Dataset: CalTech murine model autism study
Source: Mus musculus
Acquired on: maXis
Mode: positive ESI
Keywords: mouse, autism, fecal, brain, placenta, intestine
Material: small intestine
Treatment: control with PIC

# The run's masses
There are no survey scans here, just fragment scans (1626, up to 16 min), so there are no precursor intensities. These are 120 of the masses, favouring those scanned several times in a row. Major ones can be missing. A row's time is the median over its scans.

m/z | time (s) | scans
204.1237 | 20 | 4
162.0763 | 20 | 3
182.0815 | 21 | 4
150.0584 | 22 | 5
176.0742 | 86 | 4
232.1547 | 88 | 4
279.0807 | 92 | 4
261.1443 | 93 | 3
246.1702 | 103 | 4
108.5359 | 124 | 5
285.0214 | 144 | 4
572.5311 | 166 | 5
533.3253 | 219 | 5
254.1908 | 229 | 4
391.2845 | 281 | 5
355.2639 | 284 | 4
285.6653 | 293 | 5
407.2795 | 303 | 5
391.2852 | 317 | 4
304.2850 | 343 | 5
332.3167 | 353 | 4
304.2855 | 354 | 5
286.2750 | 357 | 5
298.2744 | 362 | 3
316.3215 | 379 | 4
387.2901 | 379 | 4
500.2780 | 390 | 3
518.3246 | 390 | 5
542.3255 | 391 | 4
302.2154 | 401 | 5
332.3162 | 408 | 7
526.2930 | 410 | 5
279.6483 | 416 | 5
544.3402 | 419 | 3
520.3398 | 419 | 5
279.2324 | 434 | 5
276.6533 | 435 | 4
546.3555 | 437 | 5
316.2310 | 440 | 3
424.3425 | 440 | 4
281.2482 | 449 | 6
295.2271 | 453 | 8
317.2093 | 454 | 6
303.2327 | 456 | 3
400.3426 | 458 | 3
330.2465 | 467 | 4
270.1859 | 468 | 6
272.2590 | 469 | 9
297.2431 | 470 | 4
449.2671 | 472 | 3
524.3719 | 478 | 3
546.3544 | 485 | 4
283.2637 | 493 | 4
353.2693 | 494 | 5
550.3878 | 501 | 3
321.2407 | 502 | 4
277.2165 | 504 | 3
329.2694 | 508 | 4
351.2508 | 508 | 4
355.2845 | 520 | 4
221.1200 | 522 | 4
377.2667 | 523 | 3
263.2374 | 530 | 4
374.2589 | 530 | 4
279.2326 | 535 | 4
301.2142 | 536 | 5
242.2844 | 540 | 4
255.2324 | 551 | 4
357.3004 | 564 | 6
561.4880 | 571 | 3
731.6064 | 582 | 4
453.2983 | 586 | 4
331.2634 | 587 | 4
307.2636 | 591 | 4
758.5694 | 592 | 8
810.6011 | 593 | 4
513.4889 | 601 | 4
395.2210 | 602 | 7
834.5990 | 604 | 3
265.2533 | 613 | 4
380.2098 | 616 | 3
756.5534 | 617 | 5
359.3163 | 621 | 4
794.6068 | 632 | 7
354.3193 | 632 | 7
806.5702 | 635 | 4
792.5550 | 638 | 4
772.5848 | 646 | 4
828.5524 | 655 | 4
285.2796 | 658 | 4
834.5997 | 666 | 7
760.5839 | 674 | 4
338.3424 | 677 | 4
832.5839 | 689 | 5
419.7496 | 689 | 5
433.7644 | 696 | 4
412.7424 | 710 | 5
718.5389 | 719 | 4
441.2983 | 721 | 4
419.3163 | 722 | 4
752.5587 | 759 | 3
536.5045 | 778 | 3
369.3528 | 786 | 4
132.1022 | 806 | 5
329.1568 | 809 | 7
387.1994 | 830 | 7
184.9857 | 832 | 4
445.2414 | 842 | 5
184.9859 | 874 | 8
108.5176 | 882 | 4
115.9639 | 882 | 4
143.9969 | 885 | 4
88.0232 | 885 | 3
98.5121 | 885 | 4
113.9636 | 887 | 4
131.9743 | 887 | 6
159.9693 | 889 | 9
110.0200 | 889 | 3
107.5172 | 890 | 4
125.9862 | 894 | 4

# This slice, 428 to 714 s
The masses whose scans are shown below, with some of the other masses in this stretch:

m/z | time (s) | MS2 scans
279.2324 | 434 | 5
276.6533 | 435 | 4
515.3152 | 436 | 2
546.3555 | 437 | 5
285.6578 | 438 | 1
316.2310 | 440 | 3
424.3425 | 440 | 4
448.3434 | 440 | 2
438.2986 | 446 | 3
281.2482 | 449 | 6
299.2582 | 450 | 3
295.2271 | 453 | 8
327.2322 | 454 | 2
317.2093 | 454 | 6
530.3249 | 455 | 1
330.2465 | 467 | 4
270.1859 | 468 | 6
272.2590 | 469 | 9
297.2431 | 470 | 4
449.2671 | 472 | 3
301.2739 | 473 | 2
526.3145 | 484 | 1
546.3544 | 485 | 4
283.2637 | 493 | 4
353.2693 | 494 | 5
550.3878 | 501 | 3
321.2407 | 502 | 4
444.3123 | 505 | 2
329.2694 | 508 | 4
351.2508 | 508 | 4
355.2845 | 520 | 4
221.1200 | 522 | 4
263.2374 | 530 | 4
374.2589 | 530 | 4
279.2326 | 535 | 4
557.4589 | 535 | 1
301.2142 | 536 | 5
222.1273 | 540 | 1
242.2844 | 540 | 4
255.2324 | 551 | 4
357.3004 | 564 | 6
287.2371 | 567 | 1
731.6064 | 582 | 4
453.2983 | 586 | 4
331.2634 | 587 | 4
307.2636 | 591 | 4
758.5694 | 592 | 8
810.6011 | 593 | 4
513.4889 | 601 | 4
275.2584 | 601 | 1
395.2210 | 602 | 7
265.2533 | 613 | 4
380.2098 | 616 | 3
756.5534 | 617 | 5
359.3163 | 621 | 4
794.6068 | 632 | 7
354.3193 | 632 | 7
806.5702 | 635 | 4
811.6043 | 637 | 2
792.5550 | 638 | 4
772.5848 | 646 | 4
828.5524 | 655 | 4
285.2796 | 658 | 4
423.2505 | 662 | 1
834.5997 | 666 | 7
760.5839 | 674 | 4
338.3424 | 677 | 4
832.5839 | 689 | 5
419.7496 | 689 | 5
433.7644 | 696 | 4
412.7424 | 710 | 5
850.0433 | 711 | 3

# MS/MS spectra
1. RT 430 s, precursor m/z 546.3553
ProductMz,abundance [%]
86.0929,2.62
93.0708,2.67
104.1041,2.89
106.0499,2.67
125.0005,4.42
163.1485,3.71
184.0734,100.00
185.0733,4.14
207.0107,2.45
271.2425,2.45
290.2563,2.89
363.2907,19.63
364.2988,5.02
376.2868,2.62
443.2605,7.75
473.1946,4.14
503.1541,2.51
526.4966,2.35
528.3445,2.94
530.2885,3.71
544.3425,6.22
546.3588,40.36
Ion C28H53NO7P+, likely [M+H]+ of C28H52NO7P; structure open. Likely class: Glycerophospholipids.
Peaks:
- 125.0005 C2H6O4P+
- 184.0734 C5H15NO4P+
- 364.2988 C26H38N+
- 546.3588 C28H53NO7P+ (precursor)

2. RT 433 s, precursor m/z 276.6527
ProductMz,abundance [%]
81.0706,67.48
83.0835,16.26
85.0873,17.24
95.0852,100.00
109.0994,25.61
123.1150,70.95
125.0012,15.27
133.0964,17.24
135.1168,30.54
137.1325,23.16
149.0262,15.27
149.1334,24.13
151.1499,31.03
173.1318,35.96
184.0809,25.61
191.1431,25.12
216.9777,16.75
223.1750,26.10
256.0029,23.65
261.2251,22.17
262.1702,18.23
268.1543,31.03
No confident match or formula.

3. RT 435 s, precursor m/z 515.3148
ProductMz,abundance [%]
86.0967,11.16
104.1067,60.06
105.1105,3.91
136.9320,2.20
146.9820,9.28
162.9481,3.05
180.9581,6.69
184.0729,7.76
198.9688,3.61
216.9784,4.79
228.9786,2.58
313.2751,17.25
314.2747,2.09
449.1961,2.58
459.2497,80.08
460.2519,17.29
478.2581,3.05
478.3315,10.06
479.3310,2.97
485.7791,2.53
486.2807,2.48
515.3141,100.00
Low-mass fragments fit 104.1067 C5H14NO+, 86.0967 C5H12N+. Possible markers: 104.1067 (choline).

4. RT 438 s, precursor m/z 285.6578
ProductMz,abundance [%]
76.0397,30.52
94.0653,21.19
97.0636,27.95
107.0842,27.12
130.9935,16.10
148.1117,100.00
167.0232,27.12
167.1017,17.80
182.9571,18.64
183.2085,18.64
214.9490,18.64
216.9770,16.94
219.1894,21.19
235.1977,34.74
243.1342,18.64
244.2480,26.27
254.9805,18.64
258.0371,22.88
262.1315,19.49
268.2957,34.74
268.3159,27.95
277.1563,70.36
Low-mass fragments fit 76.0397 C2H6NO2+.

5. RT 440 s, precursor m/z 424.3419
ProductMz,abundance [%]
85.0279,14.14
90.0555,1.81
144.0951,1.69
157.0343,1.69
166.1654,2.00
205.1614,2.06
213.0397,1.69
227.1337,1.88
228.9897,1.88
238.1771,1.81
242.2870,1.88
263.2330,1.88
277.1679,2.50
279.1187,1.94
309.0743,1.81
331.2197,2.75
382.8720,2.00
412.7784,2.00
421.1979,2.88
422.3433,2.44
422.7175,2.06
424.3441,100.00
Ion formula C25H46NO4+; adduct and structure open. A better scan would help confirm this.

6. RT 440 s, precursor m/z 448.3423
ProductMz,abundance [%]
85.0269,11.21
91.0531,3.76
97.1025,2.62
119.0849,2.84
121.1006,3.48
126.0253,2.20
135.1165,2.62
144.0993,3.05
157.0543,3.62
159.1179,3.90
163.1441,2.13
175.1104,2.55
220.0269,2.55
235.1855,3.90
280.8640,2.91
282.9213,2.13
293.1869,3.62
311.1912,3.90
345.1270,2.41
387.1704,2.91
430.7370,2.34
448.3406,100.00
Best ion formula, uncertain: C27H46NO4+.

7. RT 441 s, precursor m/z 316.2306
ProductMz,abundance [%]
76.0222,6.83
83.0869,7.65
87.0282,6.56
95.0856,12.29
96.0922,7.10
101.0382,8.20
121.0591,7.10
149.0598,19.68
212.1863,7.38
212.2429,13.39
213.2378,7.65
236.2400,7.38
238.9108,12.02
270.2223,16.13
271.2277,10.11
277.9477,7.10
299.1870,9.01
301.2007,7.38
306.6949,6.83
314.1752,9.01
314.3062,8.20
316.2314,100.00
Best ion formula, uncertain: C17H34NO2S+. A better scan would help confirm this.

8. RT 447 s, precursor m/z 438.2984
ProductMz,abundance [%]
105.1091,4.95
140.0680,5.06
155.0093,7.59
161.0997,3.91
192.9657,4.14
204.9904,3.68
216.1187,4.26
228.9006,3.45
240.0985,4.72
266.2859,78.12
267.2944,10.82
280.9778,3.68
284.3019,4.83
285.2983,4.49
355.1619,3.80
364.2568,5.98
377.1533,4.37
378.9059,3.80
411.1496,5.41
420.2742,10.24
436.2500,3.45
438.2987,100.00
Ion formula C21H45NO6P+; adduct and structure open.

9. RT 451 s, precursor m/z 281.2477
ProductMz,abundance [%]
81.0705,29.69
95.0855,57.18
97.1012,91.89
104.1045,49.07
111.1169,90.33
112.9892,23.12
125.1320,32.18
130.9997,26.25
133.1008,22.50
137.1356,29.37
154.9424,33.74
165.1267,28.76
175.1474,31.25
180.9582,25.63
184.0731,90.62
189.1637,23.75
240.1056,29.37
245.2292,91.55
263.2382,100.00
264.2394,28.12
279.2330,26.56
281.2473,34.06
Low-mass fragments fit 125.1320 C9H17+, 111.1169 C8H15+, 97.1012 C7H13+, 95.0855 C7H11+.

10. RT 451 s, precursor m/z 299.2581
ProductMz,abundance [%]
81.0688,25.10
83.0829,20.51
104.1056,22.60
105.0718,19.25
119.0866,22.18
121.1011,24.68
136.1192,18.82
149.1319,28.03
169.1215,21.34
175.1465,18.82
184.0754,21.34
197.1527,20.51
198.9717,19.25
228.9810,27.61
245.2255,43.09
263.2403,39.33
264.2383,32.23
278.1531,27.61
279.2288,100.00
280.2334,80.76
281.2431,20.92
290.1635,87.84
Ion formula C18H35O3+; adduct and structure open. Some main peaks are unassigned, so the spectrum may be mixed.

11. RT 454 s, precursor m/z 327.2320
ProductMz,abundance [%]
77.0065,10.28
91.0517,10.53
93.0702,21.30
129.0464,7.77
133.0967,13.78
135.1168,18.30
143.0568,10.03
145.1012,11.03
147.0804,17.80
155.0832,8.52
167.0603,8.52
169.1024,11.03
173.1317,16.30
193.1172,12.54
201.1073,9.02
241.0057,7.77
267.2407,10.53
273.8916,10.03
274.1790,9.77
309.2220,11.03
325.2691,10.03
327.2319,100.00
Ion formula C22H31O2+; adduct and structure open.

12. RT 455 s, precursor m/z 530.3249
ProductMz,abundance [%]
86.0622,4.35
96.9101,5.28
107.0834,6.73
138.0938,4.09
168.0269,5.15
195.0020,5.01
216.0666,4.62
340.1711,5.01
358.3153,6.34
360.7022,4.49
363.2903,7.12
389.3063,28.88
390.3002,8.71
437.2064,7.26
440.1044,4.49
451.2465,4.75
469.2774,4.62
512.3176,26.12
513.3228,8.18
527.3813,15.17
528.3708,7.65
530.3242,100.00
Best ion formula, uncertain: C27H49NO7P+.

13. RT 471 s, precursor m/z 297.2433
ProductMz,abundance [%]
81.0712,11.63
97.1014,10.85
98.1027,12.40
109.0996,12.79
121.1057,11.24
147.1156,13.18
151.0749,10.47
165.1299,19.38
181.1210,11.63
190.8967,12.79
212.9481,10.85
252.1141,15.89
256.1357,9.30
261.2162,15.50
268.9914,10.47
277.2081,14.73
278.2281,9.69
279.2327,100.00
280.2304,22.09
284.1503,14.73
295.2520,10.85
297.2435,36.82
Best ion formula, uncertain: C18H33O3+.

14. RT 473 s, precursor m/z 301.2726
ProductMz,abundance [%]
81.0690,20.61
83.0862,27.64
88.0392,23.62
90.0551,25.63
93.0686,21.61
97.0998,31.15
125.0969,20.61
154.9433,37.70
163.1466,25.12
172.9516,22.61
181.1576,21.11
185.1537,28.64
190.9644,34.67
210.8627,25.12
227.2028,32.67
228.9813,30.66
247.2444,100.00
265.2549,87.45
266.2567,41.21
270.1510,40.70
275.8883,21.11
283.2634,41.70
Low-mass fragments fit 90.0551 C3H8NO2+, 88.0392 C3H6NO2+.

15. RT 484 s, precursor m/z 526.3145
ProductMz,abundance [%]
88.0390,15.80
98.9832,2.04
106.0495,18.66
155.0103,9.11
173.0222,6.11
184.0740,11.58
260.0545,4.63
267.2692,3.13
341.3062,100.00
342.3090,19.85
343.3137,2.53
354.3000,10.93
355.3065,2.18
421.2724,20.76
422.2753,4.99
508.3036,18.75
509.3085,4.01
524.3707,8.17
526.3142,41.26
Ion formula C24H49NO9P+; adduct and structure open.

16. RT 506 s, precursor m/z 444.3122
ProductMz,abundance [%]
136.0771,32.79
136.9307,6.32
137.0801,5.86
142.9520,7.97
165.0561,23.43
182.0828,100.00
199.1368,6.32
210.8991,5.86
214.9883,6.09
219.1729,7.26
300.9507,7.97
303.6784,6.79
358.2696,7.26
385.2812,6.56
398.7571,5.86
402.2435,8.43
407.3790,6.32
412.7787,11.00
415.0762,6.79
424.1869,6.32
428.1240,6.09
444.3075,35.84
Best ion formula, uncertain: C27H42NO4+.

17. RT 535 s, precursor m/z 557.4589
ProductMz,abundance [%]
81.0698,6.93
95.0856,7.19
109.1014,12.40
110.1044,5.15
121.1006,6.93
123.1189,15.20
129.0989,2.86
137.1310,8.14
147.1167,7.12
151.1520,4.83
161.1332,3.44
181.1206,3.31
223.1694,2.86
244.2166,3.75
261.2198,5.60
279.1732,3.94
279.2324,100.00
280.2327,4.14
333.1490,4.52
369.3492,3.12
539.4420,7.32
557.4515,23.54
The ion at 279.2324 would be the monomer if this is a proton-bound dimer. Low-mass fragments fit 147.1167 C11H15+, 109.1014 C8H13+, 95.0856 C7H11+, 81.0698 C6H9+.

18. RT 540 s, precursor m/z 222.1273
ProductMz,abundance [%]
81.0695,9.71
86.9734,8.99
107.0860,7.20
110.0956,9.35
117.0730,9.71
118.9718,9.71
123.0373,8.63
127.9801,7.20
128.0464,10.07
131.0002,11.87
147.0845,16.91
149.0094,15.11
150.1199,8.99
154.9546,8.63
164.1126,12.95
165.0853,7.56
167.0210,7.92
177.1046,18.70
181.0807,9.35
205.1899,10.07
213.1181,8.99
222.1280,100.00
Best ion formula, uncertain: C16H16N+. Possibly formed in the source.

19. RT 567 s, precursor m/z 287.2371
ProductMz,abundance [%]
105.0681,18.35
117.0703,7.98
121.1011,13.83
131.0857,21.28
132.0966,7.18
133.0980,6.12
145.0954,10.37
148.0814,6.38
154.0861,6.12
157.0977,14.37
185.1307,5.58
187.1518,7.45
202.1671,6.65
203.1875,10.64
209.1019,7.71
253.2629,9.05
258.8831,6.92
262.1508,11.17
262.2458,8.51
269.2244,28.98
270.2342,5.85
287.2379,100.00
Ion formula C20H31O+; adduct and structure open.

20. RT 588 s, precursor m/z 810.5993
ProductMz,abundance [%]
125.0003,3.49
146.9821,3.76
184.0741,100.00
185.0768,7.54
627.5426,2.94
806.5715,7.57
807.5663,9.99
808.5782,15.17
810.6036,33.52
Ion C46H85NO8P+, likely [M+H]+ of C46H84NO8P; structure open. Likely class: Glycerophospholipids. A better scan would help confirm this.
Peaks:
- 184.0741 C5H15NO4P+
- 810.6036 C46H85NO8P+ (precursor)

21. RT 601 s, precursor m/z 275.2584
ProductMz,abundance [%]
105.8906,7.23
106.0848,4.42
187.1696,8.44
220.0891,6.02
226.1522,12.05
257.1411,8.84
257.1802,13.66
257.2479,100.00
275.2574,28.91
Best ion formula, uncertain: C16H35O3+. Possibly formed in the source.
Peaks:
- 187.1696 C11H23O2+ (loss of C5H12O)
- 257.2479 C16H33O2+ (loss of H2O)
- 275.2574 C16H35O3+ (precursor)

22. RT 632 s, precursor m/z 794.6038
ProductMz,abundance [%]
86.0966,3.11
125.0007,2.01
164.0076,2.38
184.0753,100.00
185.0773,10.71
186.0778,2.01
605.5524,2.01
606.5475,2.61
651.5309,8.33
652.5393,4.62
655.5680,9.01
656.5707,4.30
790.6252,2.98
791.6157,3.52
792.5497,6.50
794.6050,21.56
Likely the lipid PC O-38:5 (C46H84NO7P, [M+H]+).
Peaks:
- 184.0753 C12H10NO+
- 651.5309 C36H76O7P+
- 655.5680 C43H75O4+
- 794.6050 C46H85NO7P+ (precursor)

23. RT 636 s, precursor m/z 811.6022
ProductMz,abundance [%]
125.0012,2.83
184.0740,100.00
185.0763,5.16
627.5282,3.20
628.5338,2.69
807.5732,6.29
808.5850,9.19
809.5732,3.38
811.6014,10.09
A weak lead: PC 38:4, C46H84NO8P, [M+H]+. The selected precursor is its M+1 isotope peak.

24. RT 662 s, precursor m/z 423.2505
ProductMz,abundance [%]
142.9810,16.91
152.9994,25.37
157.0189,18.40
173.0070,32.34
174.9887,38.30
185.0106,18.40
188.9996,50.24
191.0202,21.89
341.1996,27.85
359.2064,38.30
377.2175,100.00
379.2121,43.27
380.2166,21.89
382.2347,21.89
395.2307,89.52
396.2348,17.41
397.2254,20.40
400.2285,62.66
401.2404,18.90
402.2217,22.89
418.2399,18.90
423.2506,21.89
No confident match or formula.

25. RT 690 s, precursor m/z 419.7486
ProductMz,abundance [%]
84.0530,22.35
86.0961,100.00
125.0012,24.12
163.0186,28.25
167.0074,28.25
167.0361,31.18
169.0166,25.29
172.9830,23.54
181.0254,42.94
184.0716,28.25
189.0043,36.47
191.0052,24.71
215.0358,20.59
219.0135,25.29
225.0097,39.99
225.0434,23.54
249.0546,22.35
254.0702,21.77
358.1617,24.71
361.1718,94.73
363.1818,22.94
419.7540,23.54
Low-mass fragments fit 86.0961 C5H12N+.

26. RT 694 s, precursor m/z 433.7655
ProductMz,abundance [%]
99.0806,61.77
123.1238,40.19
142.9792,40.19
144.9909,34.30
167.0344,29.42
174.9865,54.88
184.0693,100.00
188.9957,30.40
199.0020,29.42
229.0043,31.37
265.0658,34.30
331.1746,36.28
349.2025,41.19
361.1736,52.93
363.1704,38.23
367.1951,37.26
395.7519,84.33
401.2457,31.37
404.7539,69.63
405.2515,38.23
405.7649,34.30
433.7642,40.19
Low-mass fragments fit 99.0806 C6H11O+.

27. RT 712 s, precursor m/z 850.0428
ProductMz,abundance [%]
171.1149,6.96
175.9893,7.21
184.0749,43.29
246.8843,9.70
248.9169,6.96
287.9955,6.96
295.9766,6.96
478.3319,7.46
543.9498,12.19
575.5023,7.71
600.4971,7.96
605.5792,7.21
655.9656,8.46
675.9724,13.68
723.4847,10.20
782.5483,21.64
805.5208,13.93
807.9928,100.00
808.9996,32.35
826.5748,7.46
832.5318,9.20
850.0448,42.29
Mass differences fit C3H6 to 807.9928.

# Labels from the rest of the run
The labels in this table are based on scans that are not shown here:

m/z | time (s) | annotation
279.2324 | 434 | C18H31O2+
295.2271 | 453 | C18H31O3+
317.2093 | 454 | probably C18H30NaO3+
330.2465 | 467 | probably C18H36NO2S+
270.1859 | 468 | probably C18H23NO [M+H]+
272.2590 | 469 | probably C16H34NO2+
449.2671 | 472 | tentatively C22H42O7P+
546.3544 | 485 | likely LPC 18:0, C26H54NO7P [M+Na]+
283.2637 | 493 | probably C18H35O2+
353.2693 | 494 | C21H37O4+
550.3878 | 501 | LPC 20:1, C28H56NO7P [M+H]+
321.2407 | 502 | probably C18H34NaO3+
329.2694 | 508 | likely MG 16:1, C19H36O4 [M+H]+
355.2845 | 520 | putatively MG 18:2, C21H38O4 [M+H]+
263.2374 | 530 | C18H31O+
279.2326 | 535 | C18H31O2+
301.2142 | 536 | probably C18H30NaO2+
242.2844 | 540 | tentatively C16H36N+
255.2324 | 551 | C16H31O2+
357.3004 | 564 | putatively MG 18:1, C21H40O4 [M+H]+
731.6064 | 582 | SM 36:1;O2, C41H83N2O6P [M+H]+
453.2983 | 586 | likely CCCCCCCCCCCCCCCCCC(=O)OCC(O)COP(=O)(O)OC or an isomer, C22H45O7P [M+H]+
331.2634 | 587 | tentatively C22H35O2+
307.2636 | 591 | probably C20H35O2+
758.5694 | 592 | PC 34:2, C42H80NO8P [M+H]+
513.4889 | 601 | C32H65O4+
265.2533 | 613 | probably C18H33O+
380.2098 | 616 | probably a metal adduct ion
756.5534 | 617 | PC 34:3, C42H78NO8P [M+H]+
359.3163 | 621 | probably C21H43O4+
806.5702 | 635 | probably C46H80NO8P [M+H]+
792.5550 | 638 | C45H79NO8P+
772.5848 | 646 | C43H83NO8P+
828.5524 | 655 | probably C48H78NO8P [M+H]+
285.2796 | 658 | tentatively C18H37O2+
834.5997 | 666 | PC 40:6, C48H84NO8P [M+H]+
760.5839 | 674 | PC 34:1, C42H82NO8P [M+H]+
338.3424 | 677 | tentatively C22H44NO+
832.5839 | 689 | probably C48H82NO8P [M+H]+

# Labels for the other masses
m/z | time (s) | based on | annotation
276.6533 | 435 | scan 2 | unknown
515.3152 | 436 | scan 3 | unknown
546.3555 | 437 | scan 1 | probably C28H52NO7P [M+H]+
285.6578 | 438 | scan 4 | unknown
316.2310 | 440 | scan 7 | tentatively C17H34NO2S+
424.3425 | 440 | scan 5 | probably C25H46NO4+
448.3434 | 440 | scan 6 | tentatively C27H46NO4+
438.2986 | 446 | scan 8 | probably C21H45NO6P+
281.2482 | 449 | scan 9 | unknown
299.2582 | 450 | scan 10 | probably C18H35O3+ (the spectrum may be mixed)
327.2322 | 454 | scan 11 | probably C22H31O2+
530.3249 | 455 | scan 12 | tentatively C27H49NO7P+
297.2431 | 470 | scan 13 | tentatively C18H33O3+
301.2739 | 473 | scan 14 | unknown
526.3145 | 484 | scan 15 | probably C24H49NO9P+
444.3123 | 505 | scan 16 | tentatively C27H42NO4+
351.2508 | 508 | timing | probably [M+Na]+ of the molecule that gives 329.2694 (likely MG 16:1)
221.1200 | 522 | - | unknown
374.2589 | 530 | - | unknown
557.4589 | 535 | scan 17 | unknown
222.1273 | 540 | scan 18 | tentatively C16H16N+
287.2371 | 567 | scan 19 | probably C20H31O+
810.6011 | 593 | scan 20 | probably C46H84NO8P [M+H]+
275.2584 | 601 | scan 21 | tentatively C16H35O3+
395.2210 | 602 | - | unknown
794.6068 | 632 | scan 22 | likely PC O-38:5, C46H84NO7P [M+H]+
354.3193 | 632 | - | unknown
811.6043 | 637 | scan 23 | perhaps an isotope peak of C46H85NO8P+
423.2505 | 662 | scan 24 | unknown
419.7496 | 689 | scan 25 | unknown
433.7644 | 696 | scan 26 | unknown
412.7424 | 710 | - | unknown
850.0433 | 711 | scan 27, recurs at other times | unknown (perhaps background, or a peak's tail)

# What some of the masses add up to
- At 508 s, 2 masses probably come from one molecule, likely MG 16:1 (C19H36O4): 329.2694 [M+H]+ and 351.2508 [M+Na]+.